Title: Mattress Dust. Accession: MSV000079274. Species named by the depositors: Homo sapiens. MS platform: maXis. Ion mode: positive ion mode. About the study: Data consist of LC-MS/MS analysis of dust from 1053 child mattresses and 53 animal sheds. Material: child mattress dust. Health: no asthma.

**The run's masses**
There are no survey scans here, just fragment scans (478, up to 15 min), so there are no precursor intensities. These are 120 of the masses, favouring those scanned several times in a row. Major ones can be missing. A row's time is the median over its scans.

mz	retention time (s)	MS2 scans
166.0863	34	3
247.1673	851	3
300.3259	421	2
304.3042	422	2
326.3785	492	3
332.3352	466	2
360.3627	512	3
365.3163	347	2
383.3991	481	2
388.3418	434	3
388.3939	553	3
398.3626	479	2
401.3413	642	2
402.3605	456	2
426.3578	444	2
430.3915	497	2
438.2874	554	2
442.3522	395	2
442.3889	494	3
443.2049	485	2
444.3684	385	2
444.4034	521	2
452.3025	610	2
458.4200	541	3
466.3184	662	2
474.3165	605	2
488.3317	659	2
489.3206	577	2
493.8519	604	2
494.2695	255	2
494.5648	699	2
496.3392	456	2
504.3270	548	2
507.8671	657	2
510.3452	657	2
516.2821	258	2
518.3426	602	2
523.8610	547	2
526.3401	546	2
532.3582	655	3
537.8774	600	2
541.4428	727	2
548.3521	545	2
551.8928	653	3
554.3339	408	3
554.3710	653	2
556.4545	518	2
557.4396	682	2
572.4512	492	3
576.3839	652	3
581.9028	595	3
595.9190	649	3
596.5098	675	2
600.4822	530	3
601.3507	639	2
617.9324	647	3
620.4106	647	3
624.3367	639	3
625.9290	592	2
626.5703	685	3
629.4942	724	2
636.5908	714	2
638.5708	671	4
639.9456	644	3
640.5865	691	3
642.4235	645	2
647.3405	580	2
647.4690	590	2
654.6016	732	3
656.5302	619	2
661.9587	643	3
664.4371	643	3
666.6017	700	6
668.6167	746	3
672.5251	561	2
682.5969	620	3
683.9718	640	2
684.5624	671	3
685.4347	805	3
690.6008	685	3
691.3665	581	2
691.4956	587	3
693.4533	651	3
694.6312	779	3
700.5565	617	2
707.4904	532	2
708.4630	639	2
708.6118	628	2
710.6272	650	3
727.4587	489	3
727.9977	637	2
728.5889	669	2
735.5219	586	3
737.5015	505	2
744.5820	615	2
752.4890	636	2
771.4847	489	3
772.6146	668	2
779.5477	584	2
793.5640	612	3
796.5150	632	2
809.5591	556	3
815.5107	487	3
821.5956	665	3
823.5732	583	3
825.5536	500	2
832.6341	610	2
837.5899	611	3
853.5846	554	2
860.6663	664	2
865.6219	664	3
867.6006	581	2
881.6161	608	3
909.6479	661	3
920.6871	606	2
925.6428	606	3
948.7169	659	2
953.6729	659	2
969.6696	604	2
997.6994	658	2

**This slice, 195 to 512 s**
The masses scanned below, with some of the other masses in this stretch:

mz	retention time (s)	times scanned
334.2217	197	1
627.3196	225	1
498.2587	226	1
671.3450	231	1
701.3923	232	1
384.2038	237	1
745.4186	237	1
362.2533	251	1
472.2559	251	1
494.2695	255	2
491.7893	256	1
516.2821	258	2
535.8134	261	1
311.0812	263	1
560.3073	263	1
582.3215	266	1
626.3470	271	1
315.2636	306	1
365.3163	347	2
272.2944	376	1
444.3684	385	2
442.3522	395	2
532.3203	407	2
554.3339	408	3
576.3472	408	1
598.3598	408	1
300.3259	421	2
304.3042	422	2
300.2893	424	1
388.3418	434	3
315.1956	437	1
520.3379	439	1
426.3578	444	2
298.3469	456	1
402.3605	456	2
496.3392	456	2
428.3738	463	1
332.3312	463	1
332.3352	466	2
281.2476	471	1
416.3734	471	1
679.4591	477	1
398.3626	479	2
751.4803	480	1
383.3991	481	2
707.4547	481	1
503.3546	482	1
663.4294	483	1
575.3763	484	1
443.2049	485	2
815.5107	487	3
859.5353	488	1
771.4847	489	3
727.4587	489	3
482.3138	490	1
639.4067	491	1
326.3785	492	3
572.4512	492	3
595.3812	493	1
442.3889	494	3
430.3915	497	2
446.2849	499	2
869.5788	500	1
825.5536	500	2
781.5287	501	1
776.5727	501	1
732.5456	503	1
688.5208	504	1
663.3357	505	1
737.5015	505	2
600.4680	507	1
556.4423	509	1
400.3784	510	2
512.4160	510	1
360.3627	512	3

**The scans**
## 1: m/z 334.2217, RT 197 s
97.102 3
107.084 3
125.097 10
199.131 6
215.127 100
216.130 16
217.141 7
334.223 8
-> Formula candidates: C16H32NO6+, score 0.64. If C16H32NO6+: fragment formulas: 217.141 C11H21O4+, 215.127 C11H19O4+, 199.131 C11H19O3+, 125.097 C8H13O+.

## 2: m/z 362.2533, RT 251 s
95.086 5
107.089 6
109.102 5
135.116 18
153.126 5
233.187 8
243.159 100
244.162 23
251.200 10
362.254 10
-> Formula candidates: C18H36NO6+, score 0.62. If C18H36NO6+: assigned ions: 251.200 C16H27O2+, 243.159 C13H23O4+, 233.187 C16H25O+, 153.126 C10H17O+, 135.116 C10H15+, 109.102 C8H13+, 95.086 C7H11+.

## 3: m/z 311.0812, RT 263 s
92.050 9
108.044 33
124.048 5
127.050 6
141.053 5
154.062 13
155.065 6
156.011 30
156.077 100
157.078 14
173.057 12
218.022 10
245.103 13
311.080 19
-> Likely Sulfadimethoxine, COc1cc(NS(=O)(=O)c2ccc(N)cc2)nc(OC)n1 (C12H14N4O4S, [M+H]+). Class: Benzene and substituted derivatives.
Chance of each structure for C12H14N4O4S [M+H]+: Sulfadimethoxine, COc1cc(NS(=O)(=O)c2ccc(N)cc2)nc(OC)n1: 78% | sulphamoprine, COc1cc(OC)nc(NS(=O)(=O)c2ccc(N)cc2)n1: 9% | Sulfadoxine, COc1ncnc(NS(=O)(=O)c2ccc(N)cc2)c1OC: 5% | something else: 8%
Fragment ions: 311.080: precursor | 245.103: C12H13N4O2+ loss of H2O2S | 173.057: C6H9N2O4+ | 156.077: C6H10N3O2+ | 156.011: C6H6NO2S+ | 154.062: C6H8N3O2+ | 127.050: C5H7N2O2+ | 108.044: C6H6NO+ | 92.050: C6H6N+

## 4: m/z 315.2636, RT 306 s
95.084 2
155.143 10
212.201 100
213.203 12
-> Tentatively 2-[3-(decanoylamino)propyl-dimethylazaniumyl]acetate, CCCCCCCCCC(=O)NCCC[N+](C)(C)CC(=O)[O-] (C17H34N2O3, [M+H]+).
Chance of each structure for C17H34N2O3 [M+H]+: 2-[3-(decanoylamino)propyl-dimethylazaniumyl]acetate, CCCCCCCCCC(=O)NCCC[N+](C)(C)CC(=O)[O-]: 54% | something else: 46%
Fragment ions: 212.201: C13H26NO+ | 155.143: C10H19O+

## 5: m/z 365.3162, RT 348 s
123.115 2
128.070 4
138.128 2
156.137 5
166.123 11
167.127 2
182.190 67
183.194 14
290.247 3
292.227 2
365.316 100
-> Likely formula C22H40N2O2 ([M+H]+, ion C22H41N2O2+).
Chance of each structure for C22H40N2O2 [M+H]+: CCCCCCN1C(=O)C2(CC(C)(C)NC(C)(C)C2)OC12CCCCC2: 25% | CC1(C)CC2(CC(C)(C)N1)OC1(CCCCCCCCCCC1)NC2=O: 23% | CCCCCCCCC1CC2(C1)NC(=O)C1(CC(C)(C)NC(C)(C)C1)O2: 6% | CC1(C)NCCC2(OC3(CCCCCCCCCCC3)NC2=O)C1(C)C: 5% | something else: 41%
Fragment ions: 365.316: precursor | 290.247: C19H32NO+ loss of C3H9NO | 182.190: C12H24N+ | 166.123: C10H16NO+ | 156.137: C9H18NO+ | 128.070: C6H10NO2+

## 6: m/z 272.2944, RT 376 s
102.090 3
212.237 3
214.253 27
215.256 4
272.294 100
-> Ion formula probably C17H38NO+.
Chance of each structure for C17H38NO [M]+: dibutyl-hexyl-(3-hydroxypropyl)azanium, CCCCCC[N+](CCCC)(CCCC)CCCO: 7% | dodecyl-(1-hydroxypropyl)-dimethylazanium, CCCCCCCCCCCC[N+](C)(C)C(O)CC: 4% | butyl-(3-hydroxypropyl)-dipentylazanium, CCCCC[N+](CCCC)(CCCO)CCCCC: 4% | dodecyl-(2-hydroxypropyl)-dimethylazanium, CCCCCCCCCCCC[N+](C)(C)CC(C)O: 3% | something else: 82%
Fragment ions: 272.294: precursor | 214.253: C14H32N+ loss of C3H6O | 212.237: C14H30N+ loss of C3H8O | 102.090: C5H12NO+

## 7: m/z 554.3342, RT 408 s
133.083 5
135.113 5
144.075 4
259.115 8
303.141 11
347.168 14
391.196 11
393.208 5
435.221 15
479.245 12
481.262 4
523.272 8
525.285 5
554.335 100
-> Low-mass fragments fit 144.075 C5H10N3O2+.

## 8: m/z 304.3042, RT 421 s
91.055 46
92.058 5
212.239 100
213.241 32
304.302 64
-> Ion formula probably C21H38N+.
Fragment ions: 304.302: precursor | 212.239: C14H30N+ loss of C7H8 | 91.055: C7H7+

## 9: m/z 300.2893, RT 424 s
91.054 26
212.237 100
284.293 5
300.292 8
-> Likely formula C18H37NO2 ([M+H]+, ion C18H38NO2+).
Fragment ions: 300.292: precursor | 212.237: C14H30N+ loss of C4H8O2 | 91.054: C7H7+

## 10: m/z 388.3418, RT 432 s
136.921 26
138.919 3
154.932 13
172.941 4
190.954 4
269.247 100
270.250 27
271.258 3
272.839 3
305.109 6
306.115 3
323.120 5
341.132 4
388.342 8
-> Likely formula C22H46NO4 ([M]+, ion C22H46NO4+).
Chance of each structure for C22H46NO4 [M]+: CCCCCCCCCCCCCCC(=O)OCC[N+](C)(CCO)CCO (in silico): 16% | CCCCCCCCCCCCCC(=O)OCCC[N+](C)(CCO)CCO (in silico): 3% | something else: 81%
Fragment ions: 388.342: precursor | 269.247: C17H33O2+

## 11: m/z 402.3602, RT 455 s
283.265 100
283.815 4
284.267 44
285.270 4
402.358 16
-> [M]+ of C23H48NO4; probably 2-hexadecanoyloxyethyl-bis(2-hydroxyethyl)-methylazanium, CCCCCCCCCCCCCCCC(=O)OCC[N+](C)(CCO)CCO or a near isomer.
Fragment ions: 402.358: precursor | 283.265: C18H35O2+

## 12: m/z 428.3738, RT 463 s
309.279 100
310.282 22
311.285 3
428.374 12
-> [M]+ of C25H50NO4; a weak lead is CCCCCCCCC=CCCCCCCCC(=O)OCC[N+](C)(CCO)CCO or something close to it.
Fragment ions: 428.374: precursor | 309.279: C20H37O2+

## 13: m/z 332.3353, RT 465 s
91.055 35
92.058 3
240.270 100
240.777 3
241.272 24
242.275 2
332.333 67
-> [M]+ of C23H42N; a weak lead is Benzyl-dimethyl-tetradecylammonium, CCCCCCCCCCCCCC[N+](C)(C)Cc1ccccc1 or something close to it.
Chance of each structure: Benzyl-dimethyl-tetradecylammonium, CCCCCCCCCCCCCC[N+](C)(C)Cc1ccccc1 as [M]+: 36% | N-benzylhexadecan-1-amine, CCCCCCCCCCCCCCCCNCc1ccccc1 as [M+H]+: 3% | something else: 61%
Fragment ions: 332.333: precursor | 240.270: C16H34N+ loss of C7H8 | 91.055: C7H7+

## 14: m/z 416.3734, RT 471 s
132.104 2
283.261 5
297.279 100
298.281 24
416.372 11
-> Ion formula probably C24H50NO4+.
Chance of each structure for C24H50NO4 [M]+: CCCCCCCCCCCCCCCCC(=O)OCC[N+](C)(CCO)CCO (in silico): 11% | something else: 89%
Fragment ions: 416.372: precursor | 297.279: C19H37O2+ | 283.261: C18H35O2+

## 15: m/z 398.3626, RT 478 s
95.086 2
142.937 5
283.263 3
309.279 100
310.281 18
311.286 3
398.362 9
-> [M]+ of C24H48NO3; a weak lead is CCCCCCCCC=CCCCCCCCC(=O)OCC[N+](C)(C)CCO or something close to it.
Fragment ions: 398.362: precursor | 309.279: C20H37O2+ loss of C4H11NO

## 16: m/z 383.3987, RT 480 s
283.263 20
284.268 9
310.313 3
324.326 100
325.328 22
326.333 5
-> [M]+ of C24H51N2O; a weak lead is trimethyl-[3-(octadecanoylamino)propyl]azanium, CCCCCCCCCCCCCCCCCC(=O)NCCC[N+](C)(C)C or something close to it.
Chance of each structure for C24H51N2O [M]+: trimethyl-[3-(octadecanoylamino)propyl]azanium, CCCCCCCCCCCCCCCCCC(=O)NCCC[N+](C)(C)C: 42% | trimethyl-[2-[methyl(octadecanoyl)amino]ethyl]azanium, CCCCCCCCCCCCCCCCCC(=O)N(C)CC[N+](C)(C)C: 4% | something else: 54%
Fragment ions: 324.326: C21H42NO+ loss of C3H9N

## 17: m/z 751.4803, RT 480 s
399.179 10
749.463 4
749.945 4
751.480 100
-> Ion formula probably C36H72NaO14+. Another ion of the same compound would help confirm this.

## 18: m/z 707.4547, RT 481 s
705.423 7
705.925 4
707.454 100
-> Ion formula probably C34H68NaO13+. This scan alone may not settle the call.

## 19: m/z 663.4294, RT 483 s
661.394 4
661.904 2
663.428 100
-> Ion formula probably C32H64NaO12+. This scan alone may not settle the call.

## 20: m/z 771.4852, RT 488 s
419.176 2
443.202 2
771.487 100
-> Ion formula C39H72NaO13+; adduct and structure open. Another ion of the same compound would help confirm this.

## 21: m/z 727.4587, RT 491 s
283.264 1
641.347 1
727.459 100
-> [M+Na]+ of C37H68O12; a weak lead is CCCCCCCCCc1ccc(OCCOCCOCCOCCOCCOCCOCCOCCOCCOCCOCCO)cc1 or something close to it. Another ion of the same compound would help confirm this.
Fragment ions: 727.459: precursor | 641.347: C31H54NaO12+ loss of C6H14 | 283.264: C18H35O2+

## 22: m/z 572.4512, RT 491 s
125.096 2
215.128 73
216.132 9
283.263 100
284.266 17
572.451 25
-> Ion formula probably C32H62NO7+.
Chance of each structure for C32H62NO7 [M]+: CCCCCCCCCCCCCCCC(=O)OCC[N+](C)(CCO)CCOC(=O)CCCCCCCC(=O)O (in silico): 14% | something else: 86%
Fragment ions: 572.451: precursor | 283.263: C18H35O2+ | 215.128: C11H19O4+

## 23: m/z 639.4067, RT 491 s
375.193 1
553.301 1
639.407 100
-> Ion formula probably C35H59O10+. This scan alone may not settle the call.
Chance of each structure for C35H58O10 [M+H]+: CCCCCCC1C(=O)OC(C)C(O)C=CC=CC=CC=CC=C(C)C(O)CC(O)CC(O)CC(O)CC(O)CC(O)CC1O: 29% | something else: 71%
Fragment ions: 639.407: precursor | 553.301: C29H45O10+ loss of C6H14

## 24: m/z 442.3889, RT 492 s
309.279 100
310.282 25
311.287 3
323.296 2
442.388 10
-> Ion formula probably C26H52NO4+. Another ion of the same compound would help confirm this.
Fragment ions: 442.388: precursor | 309.279: C20H37O2+

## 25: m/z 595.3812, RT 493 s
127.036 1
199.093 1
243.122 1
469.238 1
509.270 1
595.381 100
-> Ion formula probably C33H55O9+. This scan alone may not settle the call.
Fragment ions: 595.381: precursor | 509.270: C27H41O9+ loss of C6H14 | 469.238: C24H37O9+ | 243.122: C12H19O5+

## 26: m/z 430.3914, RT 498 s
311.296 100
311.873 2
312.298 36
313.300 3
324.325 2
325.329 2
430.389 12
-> [M]+ of C25H52NO4; a weak lead is bis(2-hydroxyethyl)-methyl-(2-octadecanoyloxyethyl)azanium, CCCCCCCCCCCCCCCCCC(=O)OCC[N+](C)(CCO)CCO or something close to it.
Fragment ions: 430.389: precursor | 311.296: C20H39O2+

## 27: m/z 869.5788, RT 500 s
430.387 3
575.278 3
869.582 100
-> Ion formula probably C44H85O16+. Another ion of the same compound would help confirm this.

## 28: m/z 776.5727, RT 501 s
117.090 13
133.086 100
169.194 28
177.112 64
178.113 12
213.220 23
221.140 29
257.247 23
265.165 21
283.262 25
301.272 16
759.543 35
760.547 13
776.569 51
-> [M+NH4]+ of C38H78O14; a weak lead is CCCCCCCCCCCCOCCOCCOCCOCCOCCOCCOCCOCCOCCOCCOCCOCCOCCO or something close to it. Class: Organooxygen compounds.
Chance of each structure for C38H78O14 [M+NH4]+: CCCCCCCCCCCCOCCOCCOCCOCCOCCOCCOCCOCCOCCOCCOCCOCCOCCO: 37% | something else: 63%
Fragment ions: 776.569: precursor | 759.543: C38H79O14+ loss of NH3 | 301.272: C18H37O3+ | 283.262: C18H35O2+ | 265.165: C12H25O6+ | 257.247: C16H33O2+ | 221.140: C10H21O5+ | 213.220: C14H29O+ | 169.194: C12H25+ | 117.090: C6H13O2+

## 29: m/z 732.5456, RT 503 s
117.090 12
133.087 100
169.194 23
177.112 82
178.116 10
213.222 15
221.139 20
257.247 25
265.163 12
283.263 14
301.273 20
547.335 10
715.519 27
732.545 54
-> [M+NH4]+ of C36H74O13; probably CCCCCCCCCCCCOCCOCCOCCOCCOCCOCCOCCOCCOCCOCCOCCOCCO or a near isomer.
Fragment ions: 732.545: precursor | 715.519: C36H75O13+ loss of NH3 | 547.335: C24H51O13+ | 301.273: C18H37O3+ | 283.263: C18H35O2+ | 265.163: C12H25O6+ | 257.247: C16H33O2+ | 221.139: C10H21O5+ | 213.222: C14H29O+ | 169.194: C12H25+ | 117.090: C6H13O2+

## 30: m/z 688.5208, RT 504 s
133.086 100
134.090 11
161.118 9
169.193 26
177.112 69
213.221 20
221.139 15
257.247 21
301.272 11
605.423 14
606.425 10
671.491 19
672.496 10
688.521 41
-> [M+NH4]+ of C34H70O12; a weak lead is CCCCCCCCCCCCOCCOCCOCCOCCOCCOCCOCCOCCOCCOCCOCCO or something close to it. Class: Organooxygen compounds.
Fragment ions: 688.521: precursor | 672.496: C33H70NO12+ loss of CH4 | 671.491: C34H71O12+ loss of NH3 | 301.272: C18H37O3+ | 257.247: C16H33O2+ | 221.139: C10H21O5+ | 213.221: C14H29O+ | 169.193: C12H25+ | 161.118: C8H17O3+

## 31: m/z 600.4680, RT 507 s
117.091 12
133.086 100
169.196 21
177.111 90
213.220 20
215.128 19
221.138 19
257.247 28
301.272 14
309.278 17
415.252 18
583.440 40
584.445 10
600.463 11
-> [M+NH4]+ of C30H62O10; a weak lead is Polidocanol, CCCCCCCCCCCCOCCOCCOCCOCCOCCOCCOCCOCCOCCO or something close to it. Class: Organooxygen compounds.
Fragment ions: 600.463: precursor | 583.440: C30H63O10+ loss of NH3 | 415.252: C18H39O10+ | 309.278: C20H37O2+ | 301.272: C18H37O3+ | 257.247: C16H33O2+ | 221.138: C10H21O5+ | 215.128: C11H19O4+ | 213.220: C14H29O+ | 169.196: C12H25+ | 117.091: C6H13O2+

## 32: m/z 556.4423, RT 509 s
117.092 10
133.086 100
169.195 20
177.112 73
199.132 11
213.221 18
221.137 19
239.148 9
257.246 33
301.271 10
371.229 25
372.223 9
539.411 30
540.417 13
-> [M+NH4]+ of C28H58O9; a weak lead is Octaethylene glycol monododecyl ether, CCCCCCCCCCCCOCCOCCOCCOCCOCCOCCOCCOCCO or something close to it.
Fragment ions: 539.411: C28H59O9+ loss of NH3 | 372.223: C15H34NO9+ | 371.229: C16H35O9+ | 301.271: C18H37O3+ | 257.246: C16H33O2+ | 239.148: C10H23O6+ | 221.137: C10H21O5+ | 213.221: C14H29O+ | 199.132: C11H19O3+ | 169.195: C12H25+ | 117.092: C6H13O2+

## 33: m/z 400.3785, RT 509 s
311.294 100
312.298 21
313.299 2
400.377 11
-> [M]+ of C24H50NO3; a weak lead is 2-hydroxyethyl-dimethyl-(2-octadecanoyloxyethyl)azanium, CCCCCCCCCCCCCCCCCC(=O)OCC[N+](C)(C)CCO or something close to it.
Fragment ions: 400.377: precursor | 311.294: C20H39O2+ loss of C4H11NO

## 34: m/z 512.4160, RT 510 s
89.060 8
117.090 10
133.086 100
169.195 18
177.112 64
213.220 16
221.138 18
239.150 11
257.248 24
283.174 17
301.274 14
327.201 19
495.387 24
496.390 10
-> [M+NH4]+ of C26H54O8; a weak lead is Dodecylheptaglycol, CCCCCCCCCCCCOCCOCCOCCOCCOCCOCCOCCO or something close to it.
Fragment ions: 495.387: C26H55O8+ loss of NH3 | 327.201: C14H31O8+ | 283.174: C12H27O7+ | 257.248: C16H33O2+ | 239.150: C10H23O6+ | 221.138: C10H21O5+ | 213.220: C14H29O+ | 169.195: C12H25+ | 117.090: C6H13O2+ | 89.060: C4H9O2+

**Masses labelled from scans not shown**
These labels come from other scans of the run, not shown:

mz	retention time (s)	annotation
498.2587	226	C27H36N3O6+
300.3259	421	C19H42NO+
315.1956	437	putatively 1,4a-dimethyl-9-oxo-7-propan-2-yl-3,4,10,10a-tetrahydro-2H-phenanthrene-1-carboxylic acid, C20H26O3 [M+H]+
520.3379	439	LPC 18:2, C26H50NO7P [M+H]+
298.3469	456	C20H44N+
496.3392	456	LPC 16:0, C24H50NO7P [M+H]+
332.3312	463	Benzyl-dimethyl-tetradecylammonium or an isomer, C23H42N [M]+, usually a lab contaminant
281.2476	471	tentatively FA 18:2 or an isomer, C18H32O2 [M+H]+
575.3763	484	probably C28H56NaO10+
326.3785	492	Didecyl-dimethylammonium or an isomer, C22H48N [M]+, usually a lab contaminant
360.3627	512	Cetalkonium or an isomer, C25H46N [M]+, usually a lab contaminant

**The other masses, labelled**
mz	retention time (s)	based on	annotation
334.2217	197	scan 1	unknown
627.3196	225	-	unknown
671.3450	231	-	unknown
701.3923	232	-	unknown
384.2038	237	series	probably an ethoxylated polymer, one of a series 44.026 Da apart in neutral mass
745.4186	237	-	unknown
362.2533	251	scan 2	unknown
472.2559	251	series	probably an ethoxylated polymer, one of a series 44.026 Da apart in neutral mass
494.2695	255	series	probably an ethoxylated polymer, one of a series 44.026 Da apart in neutral mass
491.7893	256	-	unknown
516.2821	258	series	probably an ethoxylated polymer, one of a series 44.026 Da apart in neutral mass
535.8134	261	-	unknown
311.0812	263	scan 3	likely Sulfadimethoxine, C12H14N4O4S [M+H]+, often an added standard
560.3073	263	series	probably an ethoxylated polymer, one of a series 44.026 Da apart in neutral mass
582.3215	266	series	probably an ethoxylated polymer, one of a series 44.026 Da apart in neutral mass
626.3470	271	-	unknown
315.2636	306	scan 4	tentatively 2-[3-(decanoylamino)propyl-dimethylazaniumyl]acetate, C17H34N2O3 [M+H]+, usually a lab contaminant
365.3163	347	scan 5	probably C22H40N2O2 [M+H]+
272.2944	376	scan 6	tentatively C17H38NO+
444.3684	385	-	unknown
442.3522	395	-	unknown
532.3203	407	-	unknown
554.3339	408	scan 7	unknown
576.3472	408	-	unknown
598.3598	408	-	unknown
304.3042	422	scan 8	tentatively C21H38N+
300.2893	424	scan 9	probably C18H37NO2 [M+H]+
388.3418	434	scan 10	probably C22H46NO4 [M]+
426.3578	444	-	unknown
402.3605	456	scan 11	likely 2-hexadecanoyloxyethyl-bis(2-hydroxyethyl)-methylazanium or an isomer, C23H48NO4 [M]+, usually a lab contaminant
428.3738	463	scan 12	tentatively CCCCCCCCC=CCCCCCCCC(=O)OCC[N+](C)(CCO)CCO or an isomer, C25H50NO4 [M]+, usually a lab contaminant
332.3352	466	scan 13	tentatively Benzyl-dimethyl-tetradecylammonium or an isomer, C23H42N [M]+, usually a lab contaminant
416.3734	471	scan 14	tentatively C24H50NO4+
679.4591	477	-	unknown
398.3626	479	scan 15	tentatively CCCCCCCCC=CCCCCCCCC(=O)OCC[N+](C)(C)CCO or an isomer, C24H48NO3 [M]+, usually a lab contaminant
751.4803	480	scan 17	tentatively C36H72NaO14+
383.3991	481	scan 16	tentatively trimethyl-[3-(octadecanoylamino)propyl]azanium or an isomer, C24H51N2O [M]+
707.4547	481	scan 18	tentatively C34H68NaO13+
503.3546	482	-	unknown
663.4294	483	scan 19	tentatively C32H64NaO12+
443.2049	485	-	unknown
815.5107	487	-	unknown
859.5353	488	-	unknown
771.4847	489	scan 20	probably C39H72NaO13+
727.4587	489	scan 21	tentatively CCCCCCCCCc1ccc(OCCOCCOCCOCCOCCOCCOCCOCCOCCOCCOCCO)cc1 or an isomer, C37H68O12 [M+Na]+, usually a lab contaminant
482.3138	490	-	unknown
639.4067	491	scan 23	tentatively C35H59O10+
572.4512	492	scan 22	tentatively C32H62NO7+
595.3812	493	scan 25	tentatively C33H55O9+
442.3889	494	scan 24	tentatively C26H52NO4+
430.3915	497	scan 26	tentatively bis(2-hydroxyethyl)-methyl-(2-octadecanoyloxyethyl)azanium or an isomer, C25H52NO4 [M]+, usually a lab contaminant
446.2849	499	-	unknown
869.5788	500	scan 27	tentatively C44H85O16+, in a PEG-type series, so probably a contaminant
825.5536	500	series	probably an ethoxylated polymer, one of a series 44.026 Da apart in neutral mass
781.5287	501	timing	probably [M+Na]+ of the molecule that gives 776.5727 (C38H78O14), usually a lab contaminant
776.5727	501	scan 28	tentatively CCCCCCCCCCCCOCCOCCOCCOCCOCCOCCOCCOCCOCCOCCOCCOCCOCCO or an isomer, C38H78O14 [M+NH4]+, usually a lab contaminant
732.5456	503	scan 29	likely CCCCCCCCCCCCOCCOCCOCCOCCOCCOCCOCCOCCOCCOCCOCCOCCO or an isomer, C36H74O13 [M+NH4]+, usually a lab contaminant
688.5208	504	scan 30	tentatively CCCCCCCCCCCCOCCOCCOCCOCCOCCOCCOCCOCCOCCOCCOCCO or an isomer, C34H70O12 [M+NH4]+, usually a lab contaminant
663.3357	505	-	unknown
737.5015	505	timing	probably [M+Na]+ of the molecule that gives 732.5456 (C36H74O13), usually a lab contaminant
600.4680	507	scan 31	tentatively Polidocanol or an isomer, C30H62O10 [M+NH4]+, usually a lab contaminant
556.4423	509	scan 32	tentatively Octaethylene glycol monododecyl ether or an isomer, C28H58O9 [M+NH4]+, usually a lab contaminant
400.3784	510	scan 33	tentatively 2-hydroxyethyl-dimethyl-(2-octadecanoyloxyethyl)azanium or an isomer, C24H50NO3 [M]+, usually a lab contaminant
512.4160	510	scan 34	tentatively Dodecylheptaglycol or an isomer, C26H54O8 [M+NH4]+, usually a lab contaminant

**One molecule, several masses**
- At 501 s, 2 masses probably come from one molecule, tentatively CCCCCCCCCCCCOCCOCCOCCOCCOCCOCCOCCOCCOCCOCCOCCOCCOCCO or an isomer (C38H78O14), usually a lab contaminant: 776.5727 [M+NH4]+ and 781.5287 [M+Na]+.
- At 503 s, 2 masses probably come from one molecule, likely CCCCCCCCCCCCOCCOCCOCCOCCOCCOCCOCCOCCOCCOCCOCCOCCO or an isomer (C36H74O13), usually a lab contaminant: 732.5456 [M+NH4]+ and 737.5015 [M+Na]+.